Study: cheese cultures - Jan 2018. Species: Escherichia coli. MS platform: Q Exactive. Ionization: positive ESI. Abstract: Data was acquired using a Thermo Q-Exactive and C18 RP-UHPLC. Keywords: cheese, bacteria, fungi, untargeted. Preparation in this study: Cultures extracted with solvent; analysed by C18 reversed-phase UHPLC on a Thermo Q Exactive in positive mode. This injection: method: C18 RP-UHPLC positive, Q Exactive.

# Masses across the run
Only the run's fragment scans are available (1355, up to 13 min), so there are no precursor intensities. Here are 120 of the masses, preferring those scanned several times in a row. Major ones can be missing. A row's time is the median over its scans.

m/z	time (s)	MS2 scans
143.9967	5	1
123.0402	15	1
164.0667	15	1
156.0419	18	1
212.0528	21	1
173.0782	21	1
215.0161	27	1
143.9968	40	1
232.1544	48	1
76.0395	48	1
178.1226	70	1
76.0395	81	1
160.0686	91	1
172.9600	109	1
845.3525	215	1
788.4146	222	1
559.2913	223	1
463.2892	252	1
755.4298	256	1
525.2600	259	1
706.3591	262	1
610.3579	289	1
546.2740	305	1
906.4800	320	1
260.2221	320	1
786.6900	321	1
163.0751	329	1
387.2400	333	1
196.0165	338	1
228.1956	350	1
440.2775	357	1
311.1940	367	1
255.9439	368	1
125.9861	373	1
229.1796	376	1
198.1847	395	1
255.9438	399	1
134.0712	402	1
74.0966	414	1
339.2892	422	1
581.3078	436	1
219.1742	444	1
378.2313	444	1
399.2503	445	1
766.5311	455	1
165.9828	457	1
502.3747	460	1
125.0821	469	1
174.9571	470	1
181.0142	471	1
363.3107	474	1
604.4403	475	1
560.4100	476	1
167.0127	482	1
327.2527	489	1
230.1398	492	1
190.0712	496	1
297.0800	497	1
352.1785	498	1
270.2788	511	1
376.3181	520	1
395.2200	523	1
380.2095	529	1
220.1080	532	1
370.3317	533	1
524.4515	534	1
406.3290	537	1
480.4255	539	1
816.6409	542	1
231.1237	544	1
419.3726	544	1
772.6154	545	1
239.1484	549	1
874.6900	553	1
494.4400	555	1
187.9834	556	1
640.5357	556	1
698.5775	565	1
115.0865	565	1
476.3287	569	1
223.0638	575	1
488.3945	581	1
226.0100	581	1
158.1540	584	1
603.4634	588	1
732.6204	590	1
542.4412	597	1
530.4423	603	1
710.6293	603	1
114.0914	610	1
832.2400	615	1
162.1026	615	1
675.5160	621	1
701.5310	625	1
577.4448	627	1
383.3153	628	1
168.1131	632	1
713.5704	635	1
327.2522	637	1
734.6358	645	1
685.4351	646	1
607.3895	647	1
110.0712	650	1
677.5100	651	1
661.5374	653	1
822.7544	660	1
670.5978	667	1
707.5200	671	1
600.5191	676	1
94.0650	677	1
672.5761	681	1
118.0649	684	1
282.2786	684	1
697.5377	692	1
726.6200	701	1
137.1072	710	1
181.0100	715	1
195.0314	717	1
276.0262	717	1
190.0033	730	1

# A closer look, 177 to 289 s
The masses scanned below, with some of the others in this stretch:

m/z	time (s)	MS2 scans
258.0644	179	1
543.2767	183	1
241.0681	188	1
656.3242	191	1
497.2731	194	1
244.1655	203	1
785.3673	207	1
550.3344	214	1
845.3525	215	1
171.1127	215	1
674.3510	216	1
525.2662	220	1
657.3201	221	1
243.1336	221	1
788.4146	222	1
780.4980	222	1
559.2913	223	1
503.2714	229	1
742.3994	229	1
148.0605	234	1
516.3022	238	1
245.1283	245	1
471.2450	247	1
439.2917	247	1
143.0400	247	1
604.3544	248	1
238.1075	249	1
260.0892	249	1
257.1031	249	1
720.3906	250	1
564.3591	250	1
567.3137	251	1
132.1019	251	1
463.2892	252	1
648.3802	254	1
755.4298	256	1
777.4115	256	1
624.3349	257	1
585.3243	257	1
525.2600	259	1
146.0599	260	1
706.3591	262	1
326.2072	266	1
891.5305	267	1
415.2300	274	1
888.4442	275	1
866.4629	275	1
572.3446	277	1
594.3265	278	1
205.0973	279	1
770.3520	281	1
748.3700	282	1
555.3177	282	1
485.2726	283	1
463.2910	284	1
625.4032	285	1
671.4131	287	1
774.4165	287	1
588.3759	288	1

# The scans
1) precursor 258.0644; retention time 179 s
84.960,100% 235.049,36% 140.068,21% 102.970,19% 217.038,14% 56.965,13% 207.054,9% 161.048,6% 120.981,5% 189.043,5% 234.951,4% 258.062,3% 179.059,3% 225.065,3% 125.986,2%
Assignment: Reads as calcium adduct ion (CaC9H16NO5+). Confidence 0.75.

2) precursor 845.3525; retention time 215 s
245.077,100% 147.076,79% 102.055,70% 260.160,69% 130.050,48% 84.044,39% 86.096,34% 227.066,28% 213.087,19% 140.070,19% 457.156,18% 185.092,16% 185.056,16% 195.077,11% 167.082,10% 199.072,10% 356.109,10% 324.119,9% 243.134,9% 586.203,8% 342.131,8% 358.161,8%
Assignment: Fragments with one fitting formula: 167.082 C8H11N2O2+, 147.076 C5H11N2O3+, 130.050 C5H8NO3+, 102.055 C4H8NO2+, 86.096 C5H12N+, 84.044 C4H6NO+. Formula: undetermined. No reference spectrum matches.

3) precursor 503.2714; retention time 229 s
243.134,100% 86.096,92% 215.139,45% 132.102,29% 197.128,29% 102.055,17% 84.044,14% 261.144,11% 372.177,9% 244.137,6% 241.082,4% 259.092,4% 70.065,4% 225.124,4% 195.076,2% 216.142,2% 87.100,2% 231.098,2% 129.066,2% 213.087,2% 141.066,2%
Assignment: Tentatively CC(C)CC(N)C(=O)NC(CCC(=O)O)C(=O)NC(CCC(=O)O)C(=O)NC(CC(C)C)C(=O)O or a related isomer (C22H38N4O9, [M+H]+). Confidence 0.52. Likely class: Polypeptides.
Fragment ions:
  84.044 C4H6NO+
  86.096 C5H12N+
  102.055 C4H8NO2+
  132.102 C6H14NO2+
  197.128 C10H17N2O2+
  215.139 C10H19N2O3+
  241.082 C10H13N2O5+
  243.134 C11H19N2O4+
  259.092 C10H15N2O6+
  261.144 C11H21N2O5+
  372.177 C16H26N3O7+
Possible structures for C22H38N4O9 [M+H]+ (probability):
  CC(C)CC(N)C(=O)NC(CCC(=O)O)C(=O)NC(CCC(=O)O)C(=O)NC(CC(C)C)C(=O)O: 0.34
  other: 0.66

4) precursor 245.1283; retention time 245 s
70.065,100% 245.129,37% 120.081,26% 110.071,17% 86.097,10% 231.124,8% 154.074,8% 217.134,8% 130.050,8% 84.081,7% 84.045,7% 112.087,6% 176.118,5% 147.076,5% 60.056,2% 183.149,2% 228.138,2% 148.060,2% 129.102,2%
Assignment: Tentatively cyclo(L-Phe-D-Pro), O=C1NC(Cc2ccccc2)C(=O)N2CCCC12 or a related isomer (C14H16N2O2, [M+H]+). Confidence 0.56. Likely class: Carboxylic acids and derivatives.
Fragment ions:
  70.065 C4H8N+
  84.045 C4H6NO+
  84.081 C5H10N+
  86.097 C5H12N+
  120.081 C8H10N+
  217.134 C13H17N2O+
  245.129 C14H17N2O2+ (precursor)

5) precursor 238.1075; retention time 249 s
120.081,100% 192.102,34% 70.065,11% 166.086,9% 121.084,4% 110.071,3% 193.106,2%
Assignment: Tentatively N-lactoyl-phenylalanine, CC(O)C(=O)NC(Cc1ccccc1)C(=O)O (C12H15NO4, [M+H]+). Confidence 0.59. Likely class: Carboxylic acids and derivatives.
Fragment ions:
  70.065 C4H8N+
  120.081 C8H10N+
  166.086 C9H12NO2+
  192.102 C11H14NO2+
Possible structures for C12H15NO4 [M+H]+ (probability):
  N-lactoyl-phenylalanine, CC(O)C(=O)NC(Cc1ccccc1)C(=O)O: 0.59
  3-hydroxypropionyl phenylalanine, O=C(CCO)NC(Cc1ccccc1)C(=O)O: 0.07
  other: 0.34

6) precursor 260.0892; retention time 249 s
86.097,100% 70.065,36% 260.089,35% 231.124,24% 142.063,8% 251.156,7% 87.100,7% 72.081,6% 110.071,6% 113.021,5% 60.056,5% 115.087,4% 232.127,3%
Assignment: Comes out with scan 5, and the two masses fit one molecule, C12H15NO4, as [M+H]+ there and [M+Na]+ here. Likely N-lactoyl-phenylalanine, CC(O)C(=O)NC(Cc1ccccc1)C(=O)O (C12H15NO4, [M+Na]+). Confidence 0.73. Likely class: Carboxylic acids and derivatives.
Fragment ions:
  70.065 C4H8N+
  72.081 C4H10N+
  86.097 C5H12N+
  113.021 C3H6NaO3+
  142.063 C8H9NNa+
  260.089 C12H15NNaO4+ (precursor)
Possible structures for C12H15NO4 [M+Na]+ (probability):
  N-lactoyl-phenylalanine, CC(O)C(=O)NC(Cc1ccccc1)C(=O)O: 0.73
  other: 0.27

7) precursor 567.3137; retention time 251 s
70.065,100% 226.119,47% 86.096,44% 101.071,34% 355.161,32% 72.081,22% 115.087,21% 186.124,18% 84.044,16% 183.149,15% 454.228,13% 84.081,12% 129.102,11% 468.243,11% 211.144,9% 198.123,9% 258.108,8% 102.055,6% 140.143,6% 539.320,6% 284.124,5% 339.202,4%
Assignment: Likely formula C26H42N6O8 ([M+H]+, ion C26H43N6O8+). Confidence 0.98. Likely class: Carboxylic acids and derivatives.
Fragment ions:
  70.065 C4H8N+
  72.081 C4H10N+
  84.044 C4H6NO+
  84.081 C5H10N+
  86.096 C5H12N+
  101.071 C4H9N2O+
  102.055 C4H8NO2+
  115.087 C5H11N2O+
  129.102 C6H13N2O+
  140.143 C9H18N+
  183.149 C10H19N2O+
  186.124 C8H16N3O2+
  198.123 C9H16N3O2+
  211.144 C11H19N2O2+
  226.119 C10H16N3O3+
  258.108 C10H16N3O5+
  284.124 C12H18N3O5+
  355.161 C15H23N4O6+
  454.228 C20H32N5O7+
  468.243 C21H34N5O7+
  539.320 C25H43N6O7+

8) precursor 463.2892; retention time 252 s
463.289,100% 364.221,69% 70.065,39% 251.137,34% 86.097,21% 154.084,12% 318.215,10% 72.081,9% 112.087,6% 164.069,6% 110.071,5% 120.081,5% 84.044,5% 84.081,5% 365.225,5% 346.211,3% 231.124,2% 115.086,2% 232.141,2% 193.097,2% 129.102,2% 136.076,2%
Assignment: Likely formula C22H40N4O5 ([M+Na]+, ion C22H40N4NaO5+). Confidence 0.98.
Fragment ions:
  70.065 C4H8N+
  72.081 C4H10N+
  84.044 C4H6NO+
  84.081 C5H10N+
  86.097 C5H12N+
  110.071 C5H8N3+
  112.087 C5H10N3+
  120.081 C8H10N+
  154.084 C6H13NNaO2+
  164.069 C7H11NNaO2+
  251.137 C11H20N2NaO3+
  318.215 C16H29N3NaO2+
  364.221 C17H31N3NaO4+
  463.289 C22H40N4NaO5+ (precursor)

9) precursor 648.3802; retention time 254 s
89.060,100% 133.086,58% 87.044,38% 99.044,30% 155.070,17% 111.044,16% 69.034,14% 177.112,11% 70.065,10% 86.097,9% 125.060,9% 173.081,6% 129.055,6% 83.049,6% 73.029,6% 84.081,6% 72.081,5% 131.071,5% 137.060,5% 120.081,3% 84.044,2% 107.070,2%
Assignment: Likely formula C28H54O15 ([M+NH4]+, ion C28H58NO15+). Confidence 0.94.
Fragment ions:
  69.034 C4H5O+
  73.029 C3H5O2+
  83.049 C5H7O+
  87.044 C4H7O2+
  89.060 C4H9O2+
  99.044 C5H7O2+
  111.044 C6H7O2+
  125.060 C7H9O2+
  129.055 C6H9O3+
  131.071 C6H11O3+
  133.086 C6H13O3+
  137.060 C8H9O2+
  155.070 C8H11O3+
  173.081 C8H13O4+
  177.112 C8H17O4+
Possible structures for C28H54O15 [M+NH4]+ (probability):
  OCCOCCOCCOCCOCCOCCOC1COC2C(OCCOCCOCCOCCOCCO)COC12 (in silico): 0.14
  other: 0.86

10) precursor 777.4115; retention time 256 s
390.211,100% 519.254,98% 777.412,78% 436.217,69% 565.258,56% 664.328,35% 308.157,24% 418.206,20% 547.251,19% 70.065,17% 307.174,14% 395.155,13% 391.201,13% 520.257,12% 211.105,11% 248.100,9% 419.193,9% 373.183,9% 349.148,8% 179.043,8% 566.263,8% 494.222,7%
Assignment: Likely formula C34H58N8O11 ([M+Na]+, ion C34H58N8NaO11+). Confidence 0.93.
Fragment ions:
  70.065 C4H8N+
  777.412 C34H58N8NaO11+ (precursor)

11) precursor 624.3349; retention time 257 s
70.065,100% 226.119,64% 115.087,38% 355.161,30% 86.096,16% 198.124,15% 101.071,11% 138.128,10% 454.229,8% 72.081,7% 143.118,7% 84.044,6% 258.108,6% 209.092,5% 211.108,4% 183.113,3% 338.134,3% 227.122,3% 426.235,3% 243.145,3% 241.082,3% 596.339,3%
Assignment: Likely formula C28H45N7O9 ([M+H]+, ion C28H46N7O9+). Confidence 1.00. Likely class: Carboxylic acids and derivatives.
Fragment ions:
  70.065 C4H8N+
  72.081 C4H10N+
  84.044 C4H6NO+
  86.096 C5H12N+
  101.071 C4H9N2O+
  115.087 C5H11N2O+
  138.128 C9H16N+
  143.118 C7H15N2O+
  198.124 C9H16N3O2+
  209.092 C10H13N2O3+
  226.119 C10H16N3O3+
  258.108 C10H16N3O5+
  355.161 C15H23N4O6+
  454.229 C20H32N5O7+
Possible structures for C28H45N7O9 [M+H]+ (probability):
  CCC(C)C1NC(=O)CNC(=O)C(C(C)C)NC(=O)C(CCC(=O)O)NC(=O)C(CCC(N)=O)NC(=O)C2CCCN2C1=O (in silico): 0.12
  other: 0.88

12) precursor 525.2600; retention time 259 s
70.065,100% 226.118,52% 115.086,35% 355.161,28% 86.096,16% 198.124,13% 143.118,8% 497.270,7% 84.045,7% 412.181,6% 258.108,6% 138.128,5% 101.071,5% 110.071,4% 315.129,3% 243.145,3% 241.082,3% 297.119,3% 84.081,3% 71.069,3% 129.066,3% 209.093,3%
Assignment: Fragments with one fitting formula: 143.118 C7H15N2O+, 138.128 C9H16N+, 115.086 C5H11N2O+, 101.071 C4H9N2O+, 86.096 C5H12N+, 84.045 C4H6NO+, 70.065 C4H8N+. Formula: undetermined. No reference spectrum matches.

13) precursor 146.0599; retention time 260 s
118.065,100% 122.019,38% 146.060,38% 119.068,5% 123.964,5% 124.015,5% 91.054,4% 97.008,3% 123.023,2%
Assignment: The ion is C9H8NO+. Confidence 1.00. Likely class: Indoles and derivatives.
Fragment ions:
  118.065 C8H8N+
  146.060 C9H8NO+ (precursor)

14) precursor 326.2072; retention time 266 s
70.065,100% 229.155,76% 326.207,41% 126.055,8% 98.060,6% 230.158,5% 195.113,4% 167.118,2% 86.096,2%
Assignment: The ion is C16H28N3O4+. Confidence 1.00. Likely class: Polypeptides.
Fragment ions:
  70.065 C4H8N+
  98.060 C5H8NO+
  126.055 C6H8NO2+
  195.113 C10H15N2O2+
  229.155 C11H21N2O3+
  326.207 C16H28N3O4+ (precursor)

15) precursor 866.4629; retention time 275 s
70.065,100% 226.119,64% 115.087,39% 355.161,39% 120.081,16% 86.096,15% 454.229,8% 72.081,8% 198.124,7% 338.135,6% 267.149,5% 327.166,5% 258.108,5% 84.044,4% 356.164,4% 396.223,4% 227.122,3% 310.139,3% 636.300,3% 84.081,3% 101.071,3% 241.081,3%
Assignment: The ion is C39H64N9O13+. Confidence 0.93. Likely class: Polypeptides.
Fragment ions:
  70.065 C4H8N+
  72.081 C4H10N+
  86.096 C5H12N+
  115.087 C5H11N2O+
  120.081 C8H10N+
  198.124 C9H16N3O2+
  226.119 C10H16N3O3+
  258.108 C10H16N3O5+
  267.149 C17H19N2O+

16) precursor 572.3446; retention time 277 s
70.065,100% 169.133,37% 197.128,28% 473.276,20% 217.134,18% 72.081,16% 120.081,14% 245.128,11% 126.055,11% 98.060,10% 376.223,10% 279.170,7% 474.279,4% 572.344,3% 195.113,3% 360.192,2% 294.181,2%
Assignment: Tentatively CC(C)CC(NC(=O)C(Cc1ccccc1)NC(=O)C1CCCN1C(=O)C1CCCN1C(=O)C(N)C(C)C)C(=O)O or a related isomer (C30H45N5O6, [M+H]+). Confidence 0.62. Likely class: Polypeptides.
Fragment ions:
  70.065 C4H8N+
  72.081 C4H10N+
  98.060 C5H8NO+
  120.081 C8H10N+
  126.055 C6H8NO2+
  169.133 C9H17N2O+
  197.128 C10H17N2O2+
  217.134 C13H17N2O+
  245.128 C14H17N2O2+
  279.170 C15H23N2O3+
  376.223 C20H30N3O4+
  473.276 C25H37N4O5+
  572.344 C30H46N5O6+ (precursor)

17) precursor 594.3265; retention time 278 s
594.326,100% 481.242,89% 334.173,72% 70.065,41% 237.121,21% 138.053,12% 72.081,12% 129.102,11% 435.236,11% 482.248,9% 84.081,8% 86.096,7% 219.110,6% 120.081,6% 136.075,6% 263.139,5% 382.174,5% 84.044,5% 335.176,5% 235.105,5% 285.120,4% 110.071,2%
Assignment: Elutes with scan 16, and the two masses fit one molecule, C30H45N5O6, as [M+H]+ there and [M+Na]+ here. So this ion is probably C30H45N5NaO6+.
Fragment ions:
  70.065 C4H8N+
  72.081 C4H10N+
  84.044 C4H6NO+
  84.081 C5H10N+
  86.096 C5H12N+
  120.081 C8H10N+
  129.102 C6H13N2O+
  136.075 C8H10NO+
  138.053 C5H9NNaO2+
  219.110 C10H16N2NaO2+
  235.105 C10H16N2NaO3+
  237.121 C10H18N2NaO3+
  263.139 C14H19N2O3+
  435.236 C23H32N4NaO3+
  594.326 C30H45N5NaO6+ (precursor)
Possible structures for C30H45N5O6 [M+Na]+ (probability):
  CCC(C)C(NC(=O)C(Cc1ccccc1)NC(=O)C1CCCN1C(=O)C1CCCN1C(=O)C(N)C(C)C)C(=O)O (in silico): 0.09
  CC(C)CC(NC(=O)C(Cc1ccccc1)NC(=O)C1CCCN1C(=O)C1CCCN1C(=O)C(N)C(C)C)C(=O)O: 0.08
  other: 0.83

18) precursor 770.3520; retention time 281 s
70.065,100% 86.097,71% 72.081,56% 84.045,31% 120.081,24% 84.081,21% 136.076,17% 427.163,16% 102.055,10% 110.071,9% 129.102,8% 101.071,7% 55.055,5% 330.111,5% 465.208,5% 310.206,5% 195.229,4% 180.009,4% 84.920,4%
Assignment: Tentatively CSCCC(NC(=O)C(NC(=O)C(N)C(C)O)C(C)O)C(=O)N1CCCC1C(=O)NC(CC(C)C)C(=O)NC(Cc1c[nH]c2ccccc12)C(=O)O or a related isomer (C35H53N7O9S, [M+Na]+). Confidence 0.50. Likely class: Carboxylic acids and derivatives. Another ion of the same compound would help confirm this.
Fragment ions:
  55.055 C4H7+
  70.065 C4H8N+
  72.081 C4H10N+
  84.045 C4H6NO+
  84.081 C5H10N+
  86.097 C5H12N+
  101.071 C4H9N2O+
  102.055 C4H8NO2+
  110.071 C5H8N3+
  120.081 C8H10N+
  129.102 C6H13N2O+
  136.076 C8H10NO+

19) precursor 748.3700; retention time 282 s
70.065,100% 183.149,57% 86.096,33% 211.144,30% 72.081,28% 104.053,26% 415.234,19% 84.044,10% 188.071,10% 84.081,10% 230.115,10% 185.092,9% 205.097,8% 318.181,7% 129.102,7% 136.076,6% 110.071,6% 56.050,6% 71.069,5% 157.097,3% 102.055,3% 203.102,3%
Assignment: Appears at about the same time as scan 18, and together they fit one molecule, C35H53N7O9S, as [M+Na]+ there and [M+H]+ here. Tentatively CSCCC(NC(=O)C(NC(=O)C(N)C(C)O)C(C)O)C(=O)N1CCCC1C(=O)NC(CC(C)C)C(=O)NC(Cc1c[nH]c2ccccc12)C(=O)O or a related isomer (C35H53N7O9S, [M+H]+). Confidence 0.51. Likely class: Carboxylic acids and derivatives.
Fragment ions:
  56.050 C3H6N+
  70.065 C4H8N+
  72.081 C4H10N+
  84.044 C4H6NO+
  84.081 C5H10N+
  86.096 C5H12N+
  104.053 C4H10NS+
  110.071 C5H8N3+
  129.102 C6H13N2O+
  136.076 C8H10NO+
  183.149 C10H19N2O+
  185.092 C8H13N2O3+
  205.097 C11H13N2O2+
  211.144 C11H19N2O2+
  230.115 C10H12N7+
  318.181 C17H24N3O3+
Possible structures for C35H53N7O9S [M+H]+ (probability):
  CSCCC(NC(=O)C(NC(=O)C(N)C(C)O)C(C)O)C(=O)N1CCCC1C(=O)NC(CC(C)C)C(=O)NC(Cc1c[nH]c2ccccc12)C(=O)O: 0.33
  other: 0.67

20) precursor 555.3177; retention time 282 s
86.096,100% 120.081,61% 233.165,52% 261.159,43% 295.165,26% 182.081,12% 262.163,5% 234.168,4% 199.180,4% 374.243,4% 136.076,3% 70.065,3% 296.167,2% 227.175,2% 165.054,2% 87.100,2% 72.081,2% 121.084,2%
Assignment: Likely formula C30H42N4O6 ([M+H]+, ion C30H43N4O6+). Confidence 0.99. Likely class: Polypeptides.
Fragment ions:
  86.096 C5H12N+
  120.081 C8H10N+
  182.081 C9H12NO3+
  233.165 C14H21N2O+
  261.159 C15H21N2O2+
  295.165 C15H23N2O4+
Possible structures for C30H42N4O6 [M+H]+ (probability):
  CC(C)CC(NC(=O)C(N)Cc1ccccc1)C(=O)NC(CC(C)C)C(=O)NC(Cc1ccc(O)cc1)C(=O)O (in silico): 0.07
  CCC(C)C(NC(=O)C(N)Cc1ccccc1)C(=O)NC(CC(C)C)C(=O)NC(Cc1ccc(O)cc1)C(=O)O (in silico): 0.04
  other: 0.89

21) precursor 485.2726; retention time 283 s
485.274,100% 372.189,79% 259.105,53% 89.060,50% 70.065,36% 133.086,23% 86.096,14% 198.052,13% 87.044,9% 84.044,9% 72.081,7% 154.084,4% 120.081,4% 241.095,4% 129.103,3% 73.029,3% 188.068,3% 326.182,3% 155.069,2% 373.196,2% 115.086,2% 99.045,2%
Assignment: Likely formula C24H38N4O5 ([M+Na]+, ion C24H38N4NaO5+). Confidence 0.93. Likely class: Polypeptides. Another ion of the same compound would help confirm this.
Fragment ions:
  70.065 C4H8N+
  72.081 C4H10N+
  84.044 C4H6NO+
  86.096 C5H12N+
  87.044 C4H7O2+
  120.081 C8H10N+
  129.103 C6H13N2O+
  154.084 C6H13NNaO2+
  198.052 C10H9NNaO2+
  241.095 C12H14N2NaO2+
  259.105 C12H16N2NaO3+
  372.189 C18H27N3NaO4+
  485.274 C24H38N4NaO5+ (precursor)

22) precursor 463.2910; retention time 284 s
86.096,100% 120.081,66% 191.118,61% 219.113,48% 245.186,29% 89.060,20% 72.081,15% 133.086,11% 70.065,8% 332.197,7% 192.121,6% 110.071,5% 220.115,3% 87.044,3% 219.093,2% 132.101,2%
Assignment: Appears at about the same time as scan 21, and together they fit one molecule, C24H38N4O5, as [M+Na]+ there and [M+H]+ here. So this ion is probably C24H39N4O5+.
Fragment ions:
  70.065 C4H8N+
  72.081 C4H10N+
  86.096 C5H12N+
  110.071 C5H8N3+
  120.081 C8H10N+
  191.118 C11H15N2O+
  219.113 C12H15N2O2+
  245.186 C12H25N2O3+
  332.197 C18H26N3O3+
Possible structures for C24H38N4O5 [M+H]+ (probability):
  CC(C)CC(NC(=O)C(CC(C)C)NC(=O)C(Cc1ccccc1)NC(=O)C(C)N)C(=O)O (in silico): 0.14
  CCC(C)C(NC(=O)C(CC(C)C)NC(=O)C(Cc1ccccc1)NC(=O)C(C)N)C(=O)O (in silico): 0.04
  other: 0.82

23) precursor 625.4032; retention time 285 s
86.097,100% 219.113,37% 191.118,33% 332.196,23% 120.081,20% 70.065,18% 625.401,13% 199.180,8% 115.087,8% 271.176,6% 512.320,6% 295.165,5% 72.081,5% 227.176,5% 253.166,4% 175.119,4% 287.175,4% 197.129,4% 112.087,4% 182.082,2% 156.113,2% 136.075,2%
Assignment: Fragments with one fitting formula: 120.081 C8H10N+, 115.087 C5H11N2O+, 86.097 C5H12N+, 70.065 C4H8N+. Formula: undetermined. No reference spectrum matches.

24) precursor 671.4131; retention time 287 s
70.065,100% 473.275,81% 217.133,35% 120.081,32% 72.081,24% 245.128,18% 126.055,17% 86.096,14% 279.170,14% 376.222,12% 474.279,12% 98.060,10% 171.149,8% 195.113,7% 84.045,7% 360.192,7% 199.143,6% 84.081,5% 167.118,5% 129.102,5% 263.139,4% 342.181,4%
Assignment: Tentatively CC(C)CC(NC(=O)C(Cc1ccccc1)NC(=O)C1CCCN1C(=O)C1CCCN1C(=O)C(NC(=O)C(N)C(C)C)C(C)C)C(=O)O or a related isomer (C35H54N6O7, [M+H]+). Confidence 0.60. Likely class: Polypeptides.
Fragment ions:
  70.065 C4H8N+
  72.081 C4H10N+
  84.045 C4H6NO+
  84.081 C5H10N+
  86.096 C5H12N+
  98.060 C5H8NO+
  120.081 C8H10N+
  126.055 C6H8NO2+
  129.102 C6H13N2O+
  167.118 C9H15N2O+
  171.149 C9H19N2O+
  195.113 C10H15N2O2+
  199.143 C10H19N2O2+
  217.133 C13H17N2O+
  245.128 C14H17N2O2+
  263.139 C14H19N2O3+
  279.170 C15H23N2O3+
  360.192 C19H26N3O4+
  376.222 C20H30N3O4+
  473.275 C25H37N4O5+

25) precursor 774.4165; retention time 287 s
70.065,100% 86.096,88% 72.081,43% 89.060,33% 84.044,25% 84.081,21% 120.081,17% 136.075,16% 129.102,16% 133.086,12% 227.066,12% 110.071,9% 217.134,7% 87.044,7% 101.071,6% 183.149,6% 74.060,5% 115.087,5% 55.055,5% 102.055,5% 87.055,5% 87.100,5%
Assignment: Tentative composition C36H56N9O10+. This scan alone may not settle the call. Confidence 0.70.
Fragment ions:
  55.055 C4H7+
  70.065 C4H8N+
  72.081 C4H10N+
  74.060 C3H8NO+
  84.044 C4H6NO+
  84.081 C5H10N+
  86.096 C5H12N+
  87.044 C4H7O2+
  87.055 C3H7N2O+
  101.071 C4H9N2O+
  102.055 C4H8NO2+
  110.071 C5H8N3+
  115.087 C5H11N2O+
  120.081 C8H10N+
  129.102 C6H13N2O+
  136.075 C8H10NO+
  183.149 C10H19N2O+
  217.134 C13H17N2O+
  227.066 C9H11N2O5+

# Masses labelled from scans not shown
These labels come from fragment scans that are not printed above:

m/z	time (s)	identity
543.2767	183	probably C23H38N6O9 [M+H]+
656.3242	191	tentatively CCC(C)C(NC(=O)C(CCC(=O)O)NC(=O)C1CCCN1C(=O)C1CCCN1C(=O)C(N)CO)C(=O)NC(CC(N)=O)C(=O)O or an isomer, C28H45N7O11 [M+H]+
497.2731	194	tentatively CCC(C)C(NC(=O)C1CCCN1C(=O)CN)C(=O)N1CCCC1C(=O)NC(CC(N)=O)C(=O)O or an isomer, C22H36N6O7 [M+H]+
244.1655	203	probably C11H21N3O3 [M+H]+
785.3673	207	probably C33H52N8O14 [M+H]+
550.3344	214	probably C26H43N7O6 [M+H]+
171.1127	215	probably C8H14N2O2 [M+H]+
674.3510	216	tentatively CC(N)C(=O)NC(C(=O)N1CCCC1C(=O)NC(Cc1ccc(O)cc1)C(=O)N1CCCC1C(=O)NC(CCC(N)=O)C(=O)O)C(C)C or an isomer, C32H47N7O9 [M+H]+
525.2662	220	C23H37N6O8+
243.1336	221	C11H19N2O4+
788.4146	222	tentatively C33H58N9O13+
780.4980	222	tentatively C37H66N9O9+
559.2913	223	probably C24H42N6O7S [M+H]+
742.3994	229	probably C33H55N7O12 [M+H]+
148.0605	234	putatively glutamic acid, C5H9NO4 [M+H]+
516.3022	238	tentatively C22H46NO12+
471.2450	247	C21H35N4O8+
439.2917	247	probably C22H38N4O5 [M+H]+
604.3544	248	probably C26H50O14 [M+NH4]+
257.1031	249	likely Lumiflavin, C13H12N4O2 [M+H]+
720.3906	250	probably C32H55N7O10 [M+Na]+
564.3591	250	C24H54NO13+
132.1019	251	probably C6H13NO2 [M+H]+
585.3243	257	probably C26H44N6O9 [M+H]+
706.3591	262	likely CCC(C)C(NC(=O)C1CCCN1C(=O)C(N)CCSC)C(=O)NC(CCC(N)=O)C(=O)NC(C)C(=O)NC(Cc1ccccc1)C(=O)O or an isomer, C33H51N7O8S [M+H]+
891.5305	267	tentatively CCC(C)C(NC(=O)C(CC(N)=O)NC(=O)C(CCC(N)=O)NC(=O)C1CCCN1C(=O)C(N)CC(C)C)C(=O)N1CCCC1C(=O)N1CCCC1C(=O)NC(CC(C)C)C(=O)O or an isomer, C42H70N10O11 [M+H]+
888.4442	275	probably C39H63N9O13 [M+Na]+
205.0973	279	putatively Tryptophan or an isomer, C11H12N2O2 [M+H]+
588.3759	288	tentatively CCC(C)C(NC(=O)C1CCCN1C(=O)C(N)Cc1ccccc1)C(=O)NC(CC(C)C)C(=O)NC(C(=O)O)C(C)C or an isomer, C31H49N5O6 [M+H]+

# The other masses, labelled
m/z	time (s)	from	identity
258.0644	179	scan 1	probably a calcium adduct ion
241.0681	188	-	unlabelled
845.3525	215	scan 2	unlabelled
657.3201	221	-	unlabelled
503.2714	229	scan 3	tentatively CC(C)CC(N)C(=O)NC(CCC(=O)O)C(=O)NC(CCC(=O)O)C(=O)NC(CC(C)C)C(=O)O or an isomer, C22H38N4O9 [M+H]+
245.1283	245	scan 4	tentatively cyclo(L-Phe-D-Pro) or an isomer, C14H16N2O2 [M+H]+
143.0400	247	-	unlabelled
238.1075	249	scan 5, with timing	probably [M+H]+ of the molecule that gives 260.0892 (likely N-lactoyl-phenylalanine)
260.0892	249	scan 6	likely N-lactoyl-phenylalanine, C12H15NO4 [M+Na]+
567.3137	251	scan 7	probably C26H42N6O8 [M+H]+
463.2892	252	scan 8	probably C22H40N4O5 [M+Na]+
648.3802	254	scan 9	probably C28H54O15 [M+NH4]+
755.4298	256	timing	probably [M+H]+ of the molecule that gives 777.4115 (C34H58N8O11)
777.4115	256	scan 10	probably C34H58N8O11 [M+Na]+
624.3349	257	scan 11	probably C28H45N7O9 [M+H]+
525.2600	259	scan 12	unlabelled
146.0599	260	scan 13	C9H8NO+
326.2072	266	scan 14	C16H28N3O4+
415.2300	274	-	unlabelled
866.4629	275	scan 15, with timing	probably [M+H]+ of the molecule that gives 888.4442 (C39H63N9O13)
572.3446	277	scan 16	tentatively CC(C)CC(NC(=O)C(Cc1ccccc1)NC(=O)C1CCCN1C(=O)C1CCCN1C(=O)C(N)C(C)C)C(=O)O or an isomer, C30H45N5O6 [M+H]+
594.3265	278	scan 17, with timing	probably [M+Na]+ of the molecule that gives 572.3446 (C30H45N5O6)
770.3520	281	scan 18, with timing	probably [M+Na]+ of the molecule that gives 748.3700 (C35H53N7O9S)
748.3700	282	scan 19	tentatively CSCCC(NC(=O)C(NC(=O)C(N)C(C)O)C(C)O)C(=O)N1CCCC1C(=O)NC(CC(C)C)C(=O)NC(Cc1c[nH]c2ccccc12)C(=O)O or an isomer, C35H53N7O9S [M+H]+
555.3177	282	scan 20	probably C30H42N4O6 [M+H]+
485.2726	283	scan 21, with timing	probably [M+Na]+ of the molecule that gives 463.2910 (C24H38N4O5)
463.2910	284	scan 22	probably C24H38N4O5 [M+H]+
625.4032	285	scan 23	unlabelled
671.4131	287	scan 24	tentatively CC(C)CC(NC(=O)C(Cc1ccccc1)NC(=O)C1CCCN1C(=O)C1CCCN1C(=O)C(NC(=O)C(N)C(C)C)C(C)C)C(=O)O or an isomer, C35H54N6O7 [M+H]+
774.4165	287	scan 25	tentatively C36H56N9O10+

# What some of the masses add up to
- At 249 s, 2 masses probably come from one molecule, likely N-lactoyl-phenylalanine (C12H15NO4): 260.0892 [M+Na]+ and 238.1075 [M+H]+.
- At 256 s, 2 masses probably come from one molecule, C34H58N8O11: 777.4115 [M+Na]+ and 755.4298 [M+H]+.
- At 275 s, 2 masses probably come from one molecule, C39H63N9O13: 888.4442 [M+Na]+ and 866.4629 [M+H]+.
- At 277 s, 2 masses probably come from one molecule, tentatively CC(C)CC(NC(=O)C(Cc1ccccc1)NC(=O)C1CCCN1C(=O)C1CCCN1C(=O)C(N)C(C)C)C(=O)O or an isomer (C30H45N5O6): 572.3446 [M+H]+ and 594.3265 [M+Na]+.
- At 282 s, 2 masses probably come from one molecule, tentatively CSCCC(NC(=O)C(NC(=O)C(N)C(C)O)C(C)O)C(=O)N1CCCC1C(=O)NC(CC(C)C)C(=O)NC(Cc1c[nH]c2ccccc12)C(=O)O or an isomer (C35H53N7O9S): 748.3700 [M+H]+ and 770.3520 [M+Na]+.
- At 284 s, 2 masses probably come from one molecule, C24H38N4O5: 463.2910 [M+H]+ and 485.2726 [M+Na]+.